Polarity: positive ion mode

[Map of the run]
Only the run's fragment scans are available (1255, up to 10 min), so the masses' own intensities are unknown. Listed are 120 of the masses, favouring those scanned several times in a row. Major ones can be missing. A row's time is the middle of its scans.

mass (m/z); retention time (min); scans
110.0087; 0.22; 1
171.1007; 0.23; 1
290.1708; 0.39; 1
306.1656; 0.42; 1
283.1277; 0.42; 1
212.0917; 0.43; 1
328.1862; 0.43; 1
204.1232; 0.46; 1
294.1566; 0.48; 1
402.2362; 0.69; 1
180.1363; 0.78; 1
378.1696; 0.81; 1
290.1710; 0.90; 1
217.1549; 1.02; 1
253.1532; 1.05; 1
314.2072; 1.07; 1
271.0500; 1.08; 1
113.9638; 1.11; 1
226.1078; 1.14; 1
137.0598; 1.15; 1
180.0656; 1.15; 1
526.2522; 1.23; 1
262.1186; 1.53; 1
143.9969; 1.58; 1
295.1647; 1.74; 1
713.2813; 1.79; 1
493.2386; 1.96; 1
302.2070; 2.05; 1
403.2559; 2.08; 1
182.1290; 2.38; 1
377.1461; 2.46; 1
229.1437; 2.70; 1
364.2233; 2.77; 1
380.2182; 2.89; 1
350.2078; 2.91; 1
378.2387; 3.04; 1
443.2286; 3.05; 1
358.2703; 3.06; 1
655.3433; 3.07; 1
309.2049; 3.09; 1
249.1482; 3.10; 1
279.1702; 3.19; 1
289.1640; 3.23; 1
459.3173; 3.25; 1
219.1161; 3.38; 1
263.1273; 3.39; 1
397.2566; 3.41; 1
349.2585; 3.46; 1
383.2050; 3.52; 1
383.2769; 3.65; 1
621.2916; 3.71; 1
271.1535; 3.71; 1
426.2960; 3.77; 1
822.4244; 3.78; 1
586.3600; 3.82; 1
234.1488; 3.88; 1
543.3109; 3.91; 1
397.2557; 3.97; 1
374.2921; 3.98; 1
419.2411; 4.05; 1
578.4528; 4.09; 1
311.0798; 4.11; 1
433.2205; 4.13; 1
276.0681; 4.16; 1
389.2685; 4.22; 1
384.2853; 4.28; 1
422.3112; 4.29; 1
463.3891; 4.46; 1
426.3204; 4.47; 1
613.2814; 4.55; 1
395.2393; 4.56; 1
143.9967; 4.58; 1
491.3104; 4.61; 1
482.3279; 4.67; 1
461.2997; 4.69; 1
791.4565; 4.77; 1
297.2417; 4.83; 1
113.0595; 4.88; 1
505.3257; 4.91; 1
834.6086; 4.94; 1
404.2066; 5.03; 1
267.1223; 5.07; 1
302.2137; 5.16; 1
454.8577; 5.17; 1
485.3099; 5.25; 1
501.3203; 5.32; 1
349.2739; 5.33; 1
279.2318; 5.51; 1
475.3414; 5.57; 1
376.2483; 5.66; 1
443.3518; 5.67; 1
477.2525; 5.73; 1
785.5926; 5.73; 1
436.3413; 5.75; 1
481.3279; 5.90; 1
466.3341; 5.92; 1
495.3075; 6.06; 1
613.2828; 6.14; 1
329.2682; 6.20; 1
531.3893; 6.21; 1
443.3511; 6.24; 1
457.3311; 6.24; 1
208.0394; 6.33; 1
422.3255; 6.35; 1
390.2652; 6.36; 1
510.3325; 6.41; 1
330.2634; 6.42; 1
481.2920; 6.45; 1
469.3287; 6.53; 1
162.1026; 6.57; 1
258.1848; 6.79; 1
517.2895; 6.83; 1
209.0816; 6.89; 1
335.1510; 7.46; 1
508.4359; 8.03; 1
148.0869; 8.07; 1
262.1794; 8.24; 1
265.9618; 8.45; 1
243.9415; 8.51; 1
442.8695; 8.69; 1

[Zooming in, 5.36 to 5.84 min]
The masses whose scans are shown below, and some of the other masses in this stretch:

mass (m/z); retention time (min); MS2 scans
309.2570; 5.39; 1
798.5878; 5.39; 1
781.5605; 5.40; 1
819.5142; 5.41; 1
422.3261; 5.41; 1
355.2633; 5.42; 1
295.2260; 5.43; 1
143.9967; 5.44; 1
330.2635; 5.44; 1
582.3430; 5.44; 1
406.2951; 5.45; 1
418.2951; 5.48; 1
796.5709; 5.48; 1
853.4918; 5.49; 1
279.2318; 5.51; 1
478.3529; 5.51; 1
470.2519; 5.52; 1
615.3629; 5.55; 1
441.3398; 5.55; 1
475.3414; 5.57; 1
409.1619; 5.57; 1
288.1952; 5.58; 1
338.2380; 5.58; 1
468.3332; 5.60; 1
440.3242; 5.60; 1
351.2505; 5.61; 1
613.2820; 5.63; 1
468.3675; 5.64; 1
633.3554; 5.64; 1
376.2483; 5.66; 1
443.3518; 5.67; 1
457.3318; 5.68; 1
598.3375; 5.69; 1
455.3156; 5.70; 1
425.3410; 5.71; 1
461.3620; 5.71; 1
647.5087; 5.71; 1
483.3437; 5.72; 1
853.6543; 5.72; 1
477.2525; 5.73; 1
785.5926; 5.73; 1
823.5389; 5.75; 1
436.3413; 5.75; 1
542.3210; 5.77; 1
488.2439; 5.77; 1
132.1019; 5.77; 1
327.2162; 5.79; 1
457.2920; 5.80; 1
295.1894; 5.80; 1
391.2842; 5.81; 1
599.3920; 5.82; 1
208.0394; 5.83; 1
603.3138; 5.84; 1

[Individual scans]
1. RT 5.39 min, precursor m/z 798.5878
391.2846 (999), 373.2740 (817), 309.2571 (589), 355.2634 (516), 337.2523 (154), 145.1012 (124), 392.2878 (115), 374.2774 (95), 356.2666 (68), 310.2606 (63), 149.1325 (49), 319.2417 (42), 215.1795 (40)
Likely 12-Ketolithocholic acid, CC(CCC(=O)O)C1CCC2C3CCC4CC(O)CCC4(C)C3CC(=O)C12C or a close isomer (C24H38O4, [2M+NH4]+). Likely class: Steroids and steroid derivatives. This ion alone may not settle the call.
Peak formulas, by exact mass: m/z 145.1012 C11H13+; m/z 149.1325 C11H17+; m/z 215.1795 C16H23+; m/z 309.2571 C23H33+; m/z 319.2417 C24H31+; m/z 337.2523 C24H33O+; m/z 355.2634 C24H35O2+; m/z 373.2740 C24H37O3+; m/z 391.2846 C24H39O4+

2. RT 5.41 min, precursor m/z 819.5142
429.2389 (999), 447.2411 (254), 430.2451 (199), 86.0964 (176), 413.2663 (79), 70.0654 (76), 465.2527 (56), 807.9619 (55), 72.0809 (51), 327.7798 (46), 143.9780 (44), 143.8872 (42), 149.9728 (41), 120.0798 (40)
Appears at about the same time as scan 1, and the two masses fit one molecule, C24H38O4, as [2M+NH4]+ there and [2M+K]+ here. From this scan alone: Low-mass fragments fit 86.0964 C5H12N+, 72.0809 C4H10N+, 70.0654 C4H8N+.

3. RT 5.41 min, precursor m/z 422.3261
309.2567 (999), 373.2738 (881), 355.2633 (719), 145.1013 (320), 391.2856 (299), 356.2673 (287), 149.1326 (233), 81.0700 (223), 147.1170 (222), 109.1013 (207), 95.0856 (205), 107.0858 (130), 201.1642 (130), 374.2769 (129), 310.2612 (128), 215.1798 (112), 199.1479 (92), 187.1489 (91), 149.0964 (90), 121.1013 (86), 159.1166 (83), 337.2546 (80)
Likely methyl (3alpha)-3-hydroxy-12-oxocholan-24-oate, COC(=O)CCC(C)C1CCC2C3CCC4CC(O)CCC4(C)C3CC(=O)C12C or a close isomer (C25H40O4, [M+NH4]+). Likely class: Steroids and steroid derivatives.
Ranked candidates for C25H40O4 [M+NH4]+: methyl (3alpha)-3-hydroxy-12-oxocholan-24-oate, COC(=O)CCC(C)C1CCC2C3CCC4CC(O)CCC4(C)C3CC(=O)C12C (19%); COC(=O)CCC(C)C1CCC2C3CCC4CCCCC4(C)C3C(O)C(=O)C12C (7%); COC1CCC2(C)C(CCC3C2CC(=O)C2(C)C(C(C)CCC(=O)O)CCC32)C1 (5%); other (69%)
Peak formulas, by exact mass: m/z 81.0700 C6H9+; m/z 95.0856 C7H11+; m/z 107.0858 C8H11+; m/z 109.1013 C8H13+; m/z 121.1013 C9H13+; m/z 145.1013 C11H13+; m/z 147.1170 C11H15+; m/z 149.0964 C10H13O+; m/z 149.1326 C11H17+; m/z 159.1166 C12H15+; m/z 187.1489 C14H19+; m/z 199.1479 C15H19+; m/z 201.1642 C15H21+; m/z 215.1798 C16H23+; m/z 309.2567 C23H33+; m/z 337.2546 C24H33O+; m/z 355.2633 C24H35O2+; m/z 373.2738 C24H37O3+; m/z 391.2856 C24H39O4+ (CH5N lost)

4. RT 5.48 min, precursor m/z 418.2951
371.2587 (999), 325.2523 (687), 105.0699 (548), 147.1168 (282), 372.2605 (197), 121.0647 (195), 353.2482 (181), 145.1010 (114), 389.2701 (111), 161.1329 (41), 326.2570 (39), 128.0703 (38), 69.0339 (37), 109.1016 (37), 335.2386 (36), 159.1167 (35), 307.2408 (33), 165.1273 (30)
Composition C25H40NO4+; not identified further.
Peak formulas, by exact mass: m/z 105.0699 C8H9+; m/z 121.0647 C8H9O+; m/z 145.1010 C11H13+; m/z 147.1168 C11H15+; m/z 161.1329 C12H17+; m/z 325.2523 C23H33O+ (C2H7NO3 lost); m/z 353.2482 C24H33O2+; m/z 371.2587 C24H35O3+ (CH5NO lost); m/z 389.2701 C24H37O4+ (CH3N lost)

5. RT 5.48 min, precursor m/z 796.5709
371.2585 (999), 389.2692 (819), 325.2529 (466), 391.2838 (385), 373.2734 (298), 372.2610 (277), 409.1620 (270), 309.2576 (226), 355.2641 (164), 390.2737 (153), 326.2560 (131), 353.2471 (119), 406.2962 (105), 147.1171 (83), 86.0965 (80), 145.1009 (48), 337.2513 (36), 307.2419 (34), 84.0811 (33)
Best ion formula, uncertain: C48H78NO8+.
Ranked candidates for C48H74O8 [M+NH4]+: CC(CCC(=O)O)C1CCC2C3CCC4CC(OC(=O)CCC(C)C5CCC6C7C(O)CC8CC(O)CCC8(C)C7CC(=O)C56C)CCC4(C)C3CC(=O)C12C (in silico) (13%); other (87%)
Peak formulas, by exact mass: m/z 145.1009 C11H13+; m/z 147.1171 C11H15+; m/z 309.2576 C23H33+; m/z 325.2529 C23H33O+; m/z 353.2471 C24H33O2+; m/z 355.2641 C24H35O2+; m/z 371.2585 C24H35O3+; m/z 373.2734 C24H37O3+; m/z 389.2692 C24H37O4+; m/z 391.2838 C24H39O4+; m/z 406.2962 C24H40NO4+

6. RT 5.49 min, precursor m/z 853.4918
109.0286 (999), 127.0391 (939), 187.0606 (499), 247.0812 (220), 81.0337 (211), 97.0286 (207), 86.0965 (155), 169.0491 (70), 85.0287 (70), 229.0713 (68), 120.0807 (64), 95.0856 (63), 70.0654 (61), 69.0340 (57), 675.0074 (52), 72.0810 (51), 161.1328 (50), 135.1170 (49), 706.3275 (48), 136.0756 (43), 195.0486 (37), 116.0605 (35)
Low-mass fragments fit 127.0391 C6H7O3+, 120.0807 C8H10N+, 109.0286 C6H5O2+, 97.0286 C5H5O2+, 95.0856 C7H11+, 86.0965 C5H12N+, 85.0287 C4H5O2+, 81.0337 C5H5O+, 72.0810 C4H10N+, 70.0654 C4H8N+, 69.0340 C4H5O+.

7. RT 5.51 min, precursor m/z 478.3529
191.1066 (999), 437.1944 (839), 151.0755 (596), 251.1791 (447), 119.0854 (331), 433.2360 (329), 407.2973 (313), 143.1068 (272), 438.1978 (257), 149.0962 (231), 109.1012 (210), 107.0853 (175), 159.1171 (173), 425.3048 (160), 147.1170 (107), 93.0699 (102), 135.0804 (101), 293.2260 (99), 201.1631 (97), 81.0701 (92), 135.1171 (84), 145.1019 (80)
Likely formula C28H44O5 ([M+NH4]+, ion C28H48NO5+). Likely class: Prenol lipids.
Peak formulas, by exact mass: m/z 81.0701 C6H9+; m/z 93.0699 C7H9+; m/z 107.0853 C8H11+; m/z 109.1012 C8H13+; m/z 119.0854 C9H11+; m/z 135.0804 C9H11O+; m/z 135.1171 C10H15+; m/z 143.1068 C8H15O2+; m/z 145.1019 C11H13+; m/z 147.1170 C11H15+; m/z 149.0962 C10H13O+; m/z 151.0755 C9H11O2+; m/z 159.1171 C12H15+; m/z 191.1066 C12H15O2+; m/z 201.1631 C15H21+; m/z 251.1791 C19H23+; m/z 425.3048 C28H41O3+ (2 H2O + NH3 lost)

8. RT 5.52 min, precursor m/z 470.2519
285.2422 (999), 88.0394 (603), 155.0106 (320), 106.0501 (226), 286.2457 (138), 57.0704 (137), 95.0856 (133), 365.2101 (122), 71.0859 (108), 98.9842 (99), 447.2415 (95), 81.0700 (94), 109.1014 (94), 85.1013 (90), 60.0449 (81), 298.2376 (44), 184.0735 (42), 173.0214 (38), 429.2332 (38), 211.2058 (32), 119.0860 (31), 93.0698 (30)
Tentatively the lipid LPS 14:0 (C20H40NO9P, [M+H]+).
Peak formulas, by exact mass: m/z 57.0704 C4H9+; m/z 60.0449 C2H6NO+; m/z 71.0859 C5H11+; m/z 81.0700 C6H9+; m/z 85.1013 C6H13+; m/z 88.0394 C3H6NO2+; m/z 95.0856 C7H11+; m/z 98.9842 H4O4P+; m/z 106.0501 C3H8NO3+; m/z 109.1014 C8H13+; m/z 155.0106 C3H8O5P+; m/z 184.0735 C5H15NO4P+; m/z 285.2422 C17H33O3+ (C3H8NO6P lost); m/z 298.2376 C17H32NO3+ (C3H9O6P lost); m/z 365.2101 C17H34O6P+ (C3H7NO3 lost)

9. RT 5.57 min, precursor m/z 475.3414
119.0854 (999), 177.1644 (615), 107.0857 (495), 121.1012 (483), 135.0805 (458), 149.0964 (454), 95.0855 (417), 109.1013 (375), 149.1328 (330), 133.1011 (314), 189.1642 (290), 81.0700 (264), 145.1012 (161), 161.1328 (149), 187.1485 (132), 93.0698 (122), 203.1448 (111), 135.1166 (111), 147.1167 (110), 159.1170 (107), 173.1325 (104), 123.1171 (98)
Likely formula C29H46O5 ([M+H]+, ion C29H47O5+).
Peak formulas, by exact mass: m/z 81.0700 C6H9+; m/z 93.0698 C7H9+; m/z 95.0855 C7H11+; m/z 107.0857 C8H11+; m/z 109.1013 C8H13+; m/z 119.0854 C9H11+; m/z 121.1012 C9H13+; m/z 123.1171 C9H15+; m/z 133.1011 C10H13+; m/z 135.0805 C9H11O+; m/z 135.1166 C10H15+; m/z 145.1012 C11H13+; m/z 147.1167 C11H15+; m/z 149.0964 C10H13O+; m/z 149.1328 C11H17+; m/z 159.1170 C12H15+; m/z 161.1328 C12H17+; m/z 173.1325 C13H17+; m/z 177.1644 C13H21+; m/z 187.1485 C14H19+; m/z 189.1642 C14H21+

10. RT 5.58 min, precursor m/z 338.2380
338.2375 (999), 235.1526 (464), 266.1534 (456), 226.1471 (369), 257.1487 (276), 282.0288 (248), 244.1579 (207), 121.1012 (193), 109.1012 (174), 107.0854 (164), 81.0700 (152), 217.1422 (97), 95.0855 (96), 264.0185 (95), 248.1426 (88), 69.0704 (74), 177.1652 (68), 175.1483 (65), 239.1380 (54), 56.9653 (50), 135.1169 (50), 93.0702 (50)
Low-mass fragments fit 135.1169 C10H15+, 121.1012 C9H13+, 109.1012 C8H13+, 107.0854 C8H11+, 95.0855 C7H11+, 93.0702 C7H9+, 81.0700 C6H9+, 69.0704 C5H9+.

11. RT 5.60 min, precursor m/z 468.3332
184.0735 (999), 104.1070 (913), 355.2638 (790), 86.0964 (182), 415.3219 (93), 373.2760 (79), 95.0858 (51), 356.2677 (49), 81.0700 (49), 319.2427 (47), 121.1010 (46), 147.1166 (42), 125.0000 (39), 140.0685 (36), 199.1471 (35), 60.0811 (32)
Low-mass fragments fit 104.1070 C5H14NO+, 95.0858 C7H11+, 86.0964 C5H12N+.

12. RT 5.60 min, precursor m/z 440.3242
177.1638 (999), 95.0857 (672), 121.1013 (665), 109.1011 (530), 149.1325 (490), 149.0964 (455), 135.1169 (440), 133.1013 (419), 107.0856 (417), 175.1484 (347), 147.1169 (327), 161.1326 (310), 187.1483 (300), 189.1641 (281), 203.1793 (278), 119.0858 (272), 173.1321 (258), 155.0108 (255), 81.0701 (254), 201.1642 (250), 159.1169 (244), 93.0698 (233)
Low-mass fragments fit 173.1321 C13H17+, 161.1326 C12H17+, 159.1169 C12H15+, 149.1325 C11H17+, 149.0964 C10H13O+, 147.1169 C11H15+, 135.1169 C10H15+, 133.1013 C10H13+, 121.1013 C9H13+, 119.0858 C9H11+, 109.1011 C8H13+, 107.0856 C8H11+, 95.0857 C7H11+, 93.0698 C7H9+, 81.0701 C6H9+.

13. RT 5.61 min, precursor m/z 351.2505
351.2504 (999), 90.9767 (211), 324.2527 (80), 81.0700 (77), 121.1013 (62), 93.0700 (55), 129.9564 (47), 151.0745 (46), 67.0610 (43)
Low-mass fragments fit 121.1013 C9H13+, 93.0700 C7H9+, 81.0700 C6H9+.

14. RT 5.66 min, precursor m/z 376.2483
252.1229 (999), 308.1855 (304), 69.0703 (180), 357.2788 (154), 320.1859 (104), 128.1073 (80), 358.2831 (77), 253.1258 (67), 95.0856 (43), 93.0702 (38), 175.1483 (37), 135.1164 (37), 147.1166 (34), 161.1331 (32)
Composition C22H34NO4+; not identified further.
Peak formulas, by exact mass: m/z 69.0703 C5H9+; m/z 95.0856 C7H11+; m/z 128.1073 C7H14NO+; m/z 252.1229 C13H18NO4+ (C9H16 lost); m/z 308.1855 C17H26NO4+ (C5H8 lost); m/z 320.1859 C18H26NO4+ (C4H8 lost)

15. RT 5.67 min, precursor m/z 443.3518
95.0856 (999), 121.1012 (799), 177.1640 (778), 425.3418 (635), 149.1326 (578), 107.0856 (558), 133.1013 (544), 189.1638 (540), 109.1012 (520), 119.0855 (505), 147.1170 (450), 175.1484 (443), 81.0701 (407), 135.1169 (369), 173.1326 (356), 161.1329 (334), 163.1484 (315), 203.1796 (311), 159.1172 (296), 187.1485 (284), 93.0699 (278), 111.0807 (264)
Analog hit: 22-Hydoxy-2-hopen-1-one | CC(C)(O)C1CCC2(C)C1CCC1(C)C2CCC2C3(C)C(=O)C=CC(C)(C)C3CCC21C | [M+H]+ | delta +1.9793 | +O -CH2. That gives C29H46O3 ([M+H]+). The scaffold is a hypothesis.
Peak formulas, by exact mass: m/z 81.0701 C6H9+; m/z 93.0699 C7H9+; m/z 95.0856 C7H11+; m/z 107.0856 C8H11+; m/z 109.1012 C8H13+; m/z 111.0807 C7H11O+; m/z 119.0855 C9H11+; m/z 121.1012 C9H13+; m/z 133.1013 C10H13+; m/z 135.1169 C10H15+; m/z 147.1170 C11H15+; m/z 149.1326 C11H17+; m/z 159.1172 C12H15+; m/z 161.1329 C12H17+; m/z 163.1484 C12H19+; m/z 173.1326 C13H17+; m/z 175.1484 C13H19+; m/z 177.1640 C13H21+; m/z 187.1485 C14H19+; m/z 189.1638 C14H21+; m/z 203.1796 C15H23+; m/z 425.3418 C29H45O2+ (H2O lost)

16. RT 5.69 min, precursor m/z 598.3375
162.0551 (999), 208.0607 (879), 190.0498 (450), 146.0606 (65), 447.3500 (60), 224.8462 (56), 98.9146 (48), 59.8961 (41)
Ranked ion formulas (unconfirmed): C34H48NO8+, score 0.61. Under C34H48NO8+: assigned product ions: 208.0607 C10H10NO4+, 190.0498 C10H8NO3+, 162.0551 C9H8NO2+, 146.0606 C9H8NO+.

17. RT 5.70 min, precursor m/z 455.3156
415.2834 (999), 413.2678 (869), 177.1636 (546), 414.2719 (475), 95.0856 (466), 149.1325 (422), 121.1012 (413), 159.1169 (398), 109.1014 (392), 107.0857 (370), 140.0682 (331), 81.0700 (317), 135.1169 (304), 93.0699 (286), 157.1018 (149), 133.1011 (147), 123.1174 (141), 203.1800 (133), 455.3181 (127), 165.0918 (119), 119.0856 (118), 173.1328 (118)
Composition C29H43O4+; not identified further.
Ranked candidates for C29H42O4 [M+H]+: Antcin A, C=C(CCC(C)C1CCC2C3=C(C(=O)CC21C)C1(C)CCC(=O)C(C)C1CC3)C(C)C(=O)O (6%); CC12CCC3(C)CCC4C(=CC(=O)C5C4(C)CCC4C(C)(C)C(O)CCC45C)C3(C1)OC2=O (4%); other (90%)
Peak formulas, by exact mass: m/z 81.0700 C6H9+; m/z 93.0699 C7H9+; m/z 95.0856 C7H11+; m/z 107.0857 C8H11+; m/z 109.1014 C8H13+; m/z 119.0856 C9H11+; m/z 121.1012 C9H13+; m/z 123.1174 C9H15+; m/z 133.1011 C10H13+; m/z 135.1169 C10H15+; m/z 149.1325 C11H17+; m/z 157.1018 C12H13+; m/z 159.1169 C12H15+; m/z 165.0918 C10H13O2+; m/z 173.1328 C13H17+; m/z 177.1636 C13H21+; m/z 203.1800 C15H23+; m/z 413.2678 C26H37O4+ (C3H6 lost); m/z 415.2834 C26H39O4+ (C3H4 lost); m/z 455.3181 C29H43O4+ precursor

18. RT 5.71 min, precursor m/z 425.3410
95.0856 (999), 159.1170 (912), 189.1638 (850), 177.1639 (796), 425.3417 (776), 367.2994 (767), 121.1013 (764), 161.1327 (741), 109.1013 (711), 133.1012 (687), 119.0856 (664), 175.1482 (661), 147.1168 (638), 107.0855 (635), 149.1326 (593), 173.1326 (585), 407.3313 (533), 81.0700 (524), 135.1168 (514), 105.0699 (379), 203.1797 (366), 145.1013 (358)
Elutes with scan 15, and together they fit one molecule, C29H46O3, as [M+H]+ there and [M+H-H2O]+ here. That would make the ion C29H45O2+.
Peak formulas, by exact mass: m/z 81.0700 C6H9+; m/z 95.0856 C7H11+; m/z 105.0699 C8H9+; m/z 107.0855 C8H11+; m/z 109.1013 C8H13+; m/z 119.0856 C9H11+; m/z 121.1013 C9H13+; m/z 133.1012 C10H13+; m/z 135.1168 C10H15+; m/z 145.1013 C11H13+; m/z 147.1168 C11H15+; m/z 149.1326 C11H17+; m/z 159.1170 C12H15+; m/z 161.1327 C12H17+; m/z 173.1326 C13H17+; m/z 175.1482 C13H19+; m/z 177.1639 C13H21+; m/z 189.1638 C14H21+; m/z 203.1797 C15H23+; m/z 367.2994 C26H39O+ (C3H6O lost); m/z 407.3313 C29H43O+ (H2O lost); m/z 425.3417 C29H45O2+ precursor

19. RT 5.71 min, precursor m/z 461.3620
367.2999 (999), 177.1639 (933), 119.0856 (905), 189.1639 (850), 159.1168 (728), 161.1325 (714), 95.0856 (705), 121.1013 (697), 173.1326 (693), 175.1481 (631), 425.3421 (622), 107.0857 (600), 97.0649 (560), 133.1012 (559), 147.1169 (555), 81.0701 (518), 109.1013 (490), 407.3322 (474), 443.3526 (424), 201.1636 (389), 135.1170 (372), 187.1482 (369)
Level 3: related to the [M+H-H2O]+ ion of Panaxatriol, CC1(C)CCCC(C)(C2CCC3(C)C2C(O)CC2C4(C)CCC(O)C(C)(C)C4C(O)CC23C)O1, with +O -CH2 (+1.9793 Da). That gives C29H49O4+. The scaffold is a hypothesis.
Peak formulas, by exact mass: m/z 81.0701 C6H9+; m/z 95.0856 C7H11+; m/z 97.0649 C6H9O+; m/z 107.0857 C8H11+; m/z 109.1013 C8H13+; m/z 119.0856 C9H11+; m/z 121.1013 C9H13+; m/z 133.1012 C10H13+; m/z 135.1170 C10H15+; m/z 147.1169 C11H15+; m/z 159.1168 C12H15+; m/z 161.1325 C12H17+; m/z 173.1326 C13H17+; m/z 175.1481 C13H19+; m/z 177.1639 C13H21+; m/z 187.1482 C14H19+; m/z 189.1639 C14H21+; m/z 201.1636 C15H21+; m/z 407.3322 C29H43O+ (3 H2O lost); m/z 425.3421 C29H45O2+ (2 H2O lost); m/z 443.3526 C29H47O3+ (H2O lost)

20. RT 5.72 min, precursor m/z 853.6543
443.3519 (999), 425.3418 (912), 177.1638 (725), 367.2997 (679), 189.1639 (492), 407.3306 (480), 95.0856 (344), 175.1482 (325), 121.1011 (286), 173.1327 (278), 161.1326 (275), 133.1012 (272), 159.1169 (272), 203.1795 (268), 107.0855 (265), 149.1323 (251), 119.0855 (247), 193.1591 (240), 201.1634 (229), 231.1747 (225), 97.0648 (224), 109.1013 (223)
Low-mass fragments fit 173.1327 C13H17+, 161.1326 C12H17+, 159.1169 C12H15+, 149.1323 C11H17+, 133.1012 C10H13+, 121.1011 C9H13+, 119.0855 C9H11+, 109.1013 C8H13+, 107.0855 C8H11+, 95.0856 C7H11+.

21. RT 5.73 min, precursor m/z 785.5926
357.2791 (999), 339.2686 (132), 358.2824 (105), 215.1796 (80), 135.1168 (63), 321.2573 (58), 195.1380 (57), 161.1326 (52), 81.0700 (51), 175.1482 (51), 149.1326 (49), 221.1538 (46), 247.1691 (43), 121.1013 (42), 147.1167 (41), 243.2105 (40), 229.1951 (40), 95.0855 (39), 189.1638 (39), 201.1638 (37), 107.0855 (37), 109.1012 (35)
Composition C48H81O8+; not identified further. Likely class: Steroids and steroid derivatives.
Peak formulas, by exact mass: m/z 81.0700 C6H9+; m/z 121.1013 C9H13+; m/z 135.1168 C10H15+; m/z 147.1167 C11H15+; m/z 149.1326 C11H17+; m/z 161.1326 C12H17+; m/z 175.1482 C13H19+; m/z 195.1380 C12H19O2+; m/z 215.1796 C16H23+; m/z 221.1538 C14H21O2+; m/z 247.1691 C16H23O2+; m/z 321.2573 C24H33+; m/z 339.2686 C24H35O+; m/z 357.2791 C24H37O2+

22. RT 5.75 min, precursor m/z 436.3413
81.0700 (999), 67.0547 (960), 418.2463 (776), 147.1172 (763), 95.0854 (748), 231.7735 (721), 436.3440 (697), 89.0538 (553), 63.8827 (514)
Best ion formula, uncertain: C26H46NO4+.
Peak formulas, by exact mass: m/z 67.0547 C5H7+; m/z 81.0700 C6H9+; m/z 95.0854 C7H11+; m/z 147.1172 C11H15+; m/z 436.3440 C26H46NO4+ precursor

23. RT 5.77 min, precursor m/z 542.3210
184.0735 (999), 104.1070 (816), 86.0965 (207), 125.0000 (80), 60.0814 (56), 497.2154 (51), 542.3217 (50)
lysophosphatidylcholine; LPC 20:5; C28H48NO7P; [M+H]+.
Peak formulas, by exact mass: m/z 60.0814 C3H10N+; m/z 86.0965 C5H12N+; m/z 104.1070 C5H14NO+; m/z 125.0000 C2H6O4P+; m/z 184.0735 C5H15NO4P+; m/z 542.3217 C28H49NO7P+ precursor

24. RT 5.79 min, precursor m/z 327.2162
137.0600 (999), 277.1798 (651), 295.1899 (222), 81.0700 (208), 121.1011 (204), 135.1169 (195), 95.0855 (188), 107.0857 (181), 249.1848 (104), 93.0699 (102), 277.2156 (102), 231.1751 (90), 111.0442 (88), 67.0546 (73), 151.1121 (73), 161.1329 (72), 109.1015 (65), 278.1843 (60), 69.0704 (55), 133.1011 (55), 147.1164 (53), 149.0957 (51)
Likely formula C18H30O5 ([M+H]+, ion C18H31O5+).
Ranked candidates for C18H30O5 [M+H]+: 11-(2-methoxy-3,4-dimethyl-5-oxofuran-2-yl)undecanoic acid, COC1(CCCCCCCCCCC(=O)O)OC(=O)C(C)=C1C (41%); COC(=O)CCCCCCCCCCC1(O)OC(=O)C(C)=C1C (11%); other (48%)
Peak formulas, by exact mass: m/z 67.0546 C5H7+; m/z 69.0704 C5H9+; m/z 81.0700 C6H9+; m/z 93.0699 C7H9+; m/z 95.0855 C7H11+; m/z 107.0857 C8H11+; m/z 109.1015 C8H13+; m/z 111.0442 C6H7O2+; m/z 121.1011 C9H13+; m/z 133.1011 C10H13+ (C8H18O5 lost); m/z 135.1169 C10H15+ (C8H16O5 lost); m/z 137.0600 C8H9O2+ (C10H22O3 lost); m/z 147.1164 C11H15+ (C7H16O5 lost); m/z 149.0957 C10H13O+ (C8H18O4 lost); m/z 151.1121 C10H15O+ (C8H16O4 lost); m/z 161.1329 C12H17+ (C6H14O5 lost); m/z 231.1751 C16H23O+; m/z 249.1848 C16H25O2+ (C2H6O3 lost); m/z 277.1798 C17H25O3+; m/z 295.1899 C17H27O4+ (CH4O lost)

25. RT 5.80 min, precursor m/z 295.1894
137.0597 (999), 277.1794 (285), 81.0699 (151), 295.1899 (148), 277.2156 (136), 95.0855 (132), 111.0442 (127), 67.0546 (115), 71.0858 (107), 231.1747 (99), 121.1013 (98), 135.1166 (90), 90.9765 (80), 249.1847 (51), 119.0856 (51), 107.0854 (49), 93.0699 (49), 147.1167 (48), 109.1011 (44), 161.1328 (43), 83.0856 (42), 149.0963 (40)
Composition C17H27O4+; not identified further.
Peak formulas, by exact mass: m/z 67.0546 C5H7+; m/z 71.0858 C5H11+; m/z 81.0699 C6H9+; m/z 83.0856 C6H11+; m/z 93.0699 C7H9+; m/z 95.0855 C7H11+; m/z 107.0854 C8H11+ (C9H16O4 lost); m/z 109.1011 C8H13+ (C9H14O4 lost); m/z 111.0442 C6H7O2+ (C11H20O2 lost); m/z 119.0856 C9H11+ (C8H16O4 lost); m/z 121.1013 C9H13+ (C8H14O4 lost); m/z 135.1166 C10H15+ (C7H12O4 lost); m/z 137.0597 C8H9O2+ (C9H18O2 lost); m/z 147.1167 C11H15+ (C6H12O4 lost); m/z 149.0963 C10H13O+ (C7H14O3 lost); m/z 161.1328 C12H17+ (C5H10O4 lost); m/z 231.1747 C16H23O+ (CH2O2 + H2O lost); m/z 249.1847 C16H25O2+ (CH2O2 lost); m/z 277.1794 C17H25O3+ (H2O lost); m/z 295.1899 C17H27O4+ precursor

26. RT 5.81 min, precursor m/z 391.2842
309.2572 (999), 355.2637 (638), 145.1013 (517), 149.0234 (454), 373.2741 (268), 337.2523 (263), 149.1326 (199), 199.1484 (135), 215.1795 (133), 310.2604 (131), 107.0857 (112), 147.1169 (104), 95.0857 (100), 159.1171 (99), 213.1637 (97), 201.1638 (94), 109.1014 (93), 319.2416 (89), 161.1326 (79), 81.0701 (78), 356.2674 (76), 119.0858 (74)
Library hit: 12-Ketolithocholic acid; C24H38O4; [M+H]+; O=C(O)CCC(C)C1CCC2C3CCC4CC(O)CCC4(C)C3CC(=O)C12C. Belongs to Lipids and lipid-like molecules > Steroids and steroid derivatives.
Peak formulas, by exact mass: m/z 81.0701 C6H9+; m/z 95.0857 C7H11+; m/z 107.0857 C8H11+; m/z 109.1014 C8H13+; m/z 119.0858 C9H11+; m/z 145.1013 C11H13+; m/z 147.1169 C11H15+; m/z 149.1326 C11H17+; m/z 159.1171 C12H15+; m/z 161.1326 C12H17+; m/z 199.1484 C15H19+ (C9H20O4 lost); m/z 201.1638 C15H21+ (C9H18O4 lost); m/z 213.1637 C16H21+ (C8H18O4 lost); m/z 215.1795 C16H23+ (C8H16O4 lost); m/z 309.2572 C23H33+; m/z 319.2416 C24H31+; m/z 337.2523 C24H33O+ (3 H2O lost); m/z 355.2637 C24H35O2+ (2 H2O lost); m/z 373.2741 C24H37O3+ (H2O lost)

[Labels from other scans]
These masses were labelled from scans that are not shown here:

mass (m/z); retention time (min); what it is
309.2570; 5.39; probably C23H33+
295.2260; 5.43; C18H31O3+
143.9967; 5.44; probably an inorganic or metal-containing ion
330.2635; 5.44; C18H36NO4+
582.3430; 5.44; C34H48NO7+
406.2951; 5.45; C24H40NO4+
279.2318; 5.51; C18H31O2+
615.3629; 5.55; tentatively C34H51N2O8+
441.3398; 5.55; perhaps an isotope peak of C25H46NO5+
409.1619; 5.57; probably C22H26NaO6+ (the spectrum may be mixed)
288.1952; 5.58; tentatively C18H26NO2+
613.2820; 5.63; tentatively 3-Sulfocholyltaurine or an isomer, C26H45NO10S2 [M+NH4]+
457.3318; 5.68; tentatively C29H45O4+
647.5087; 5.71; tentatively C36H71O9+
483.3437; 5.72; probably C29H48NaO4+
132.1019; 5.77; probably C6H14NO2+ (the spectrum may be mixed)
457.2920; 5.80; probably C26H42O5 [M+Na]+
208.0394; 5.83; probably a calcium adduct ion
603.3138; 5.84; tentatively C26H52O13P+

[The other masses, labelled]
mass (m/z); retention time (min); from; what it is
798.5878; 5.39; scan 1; likely 12-Ketolithocholic acid or an isomer, C24H38O4 [2M+NH4]+
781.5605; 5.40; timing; probably [2M+H]+ of the molecule that gives 798.5878 (likely 12-Ketolithocholic acid or an isomer)
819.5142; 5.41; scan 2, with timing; probably [2M+K]+ of the molecule that gives 798.5878 (likely 12-Ketolithocholic acid or an isomer)
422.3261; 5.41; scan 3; likely methyl (3alpha)-3-hydroxy-12-oxocholan-24-oate or an isomer, C25H40O4 [M+NH4]+
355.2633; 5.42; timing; probably [M+H-2H2O]+ of the molecule that gives 798.5878 (likely 12-Ketolithocholic acid or an isomer)
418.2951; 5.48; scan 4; C25H40NO4+
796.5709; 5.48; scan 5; tentatively C48H78NO8+
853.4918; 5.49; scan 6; no label
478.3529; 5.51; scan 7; probably C28H44O5 [M+NH4]+
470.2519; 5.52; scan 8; tentatively LPS 14:0, C20H40NO9P [M+H]+
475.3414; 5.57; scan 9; probably C29H46O5 [M+H]+
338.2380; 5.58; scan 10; no label
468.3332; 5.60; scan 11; no label
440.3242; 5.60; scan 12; no label
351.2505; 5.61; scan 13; no label
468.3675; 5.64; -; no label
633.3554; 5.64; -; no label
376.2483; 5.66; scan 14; C22H34NO4+
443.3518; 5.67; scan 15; probably C29H46O3 [M+H]+
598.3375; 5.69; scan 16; no label
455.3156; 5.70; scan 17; C29H43O4+
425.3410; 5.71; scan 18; C29H45O2+
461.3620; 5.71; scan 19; C29H49O4+
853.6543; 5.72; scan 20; no label
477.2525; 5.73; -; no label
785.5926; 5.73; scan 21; C48H81O8+
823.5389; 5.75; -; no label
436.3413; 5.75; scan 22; tentatively C26H46NO4+
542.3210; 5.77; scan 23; LPC 20:5, C28H48NO7P [M+H]+
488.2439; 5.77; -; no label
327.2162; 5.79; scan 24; probably C18H30O5 [M+H]+
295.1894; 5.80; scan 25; C17H27O4+
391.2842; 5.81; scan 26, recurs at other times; putatively 12-Ketolithocholic acid, C24H38O4 [M+H]+ (perhaps background, or a peak's tail)
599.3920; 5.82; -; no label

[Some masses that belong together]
- At 5.39 min, 4 masses probably come from one molecule, likely 12-Ketolithocholic acid or an isomer (C24H38O4): 798.5878 [2M+NH4]+, 355.2633 [M+H-2H2O]+, 781.5605 [2M+H]+ and 819.5142 [2M+K]+.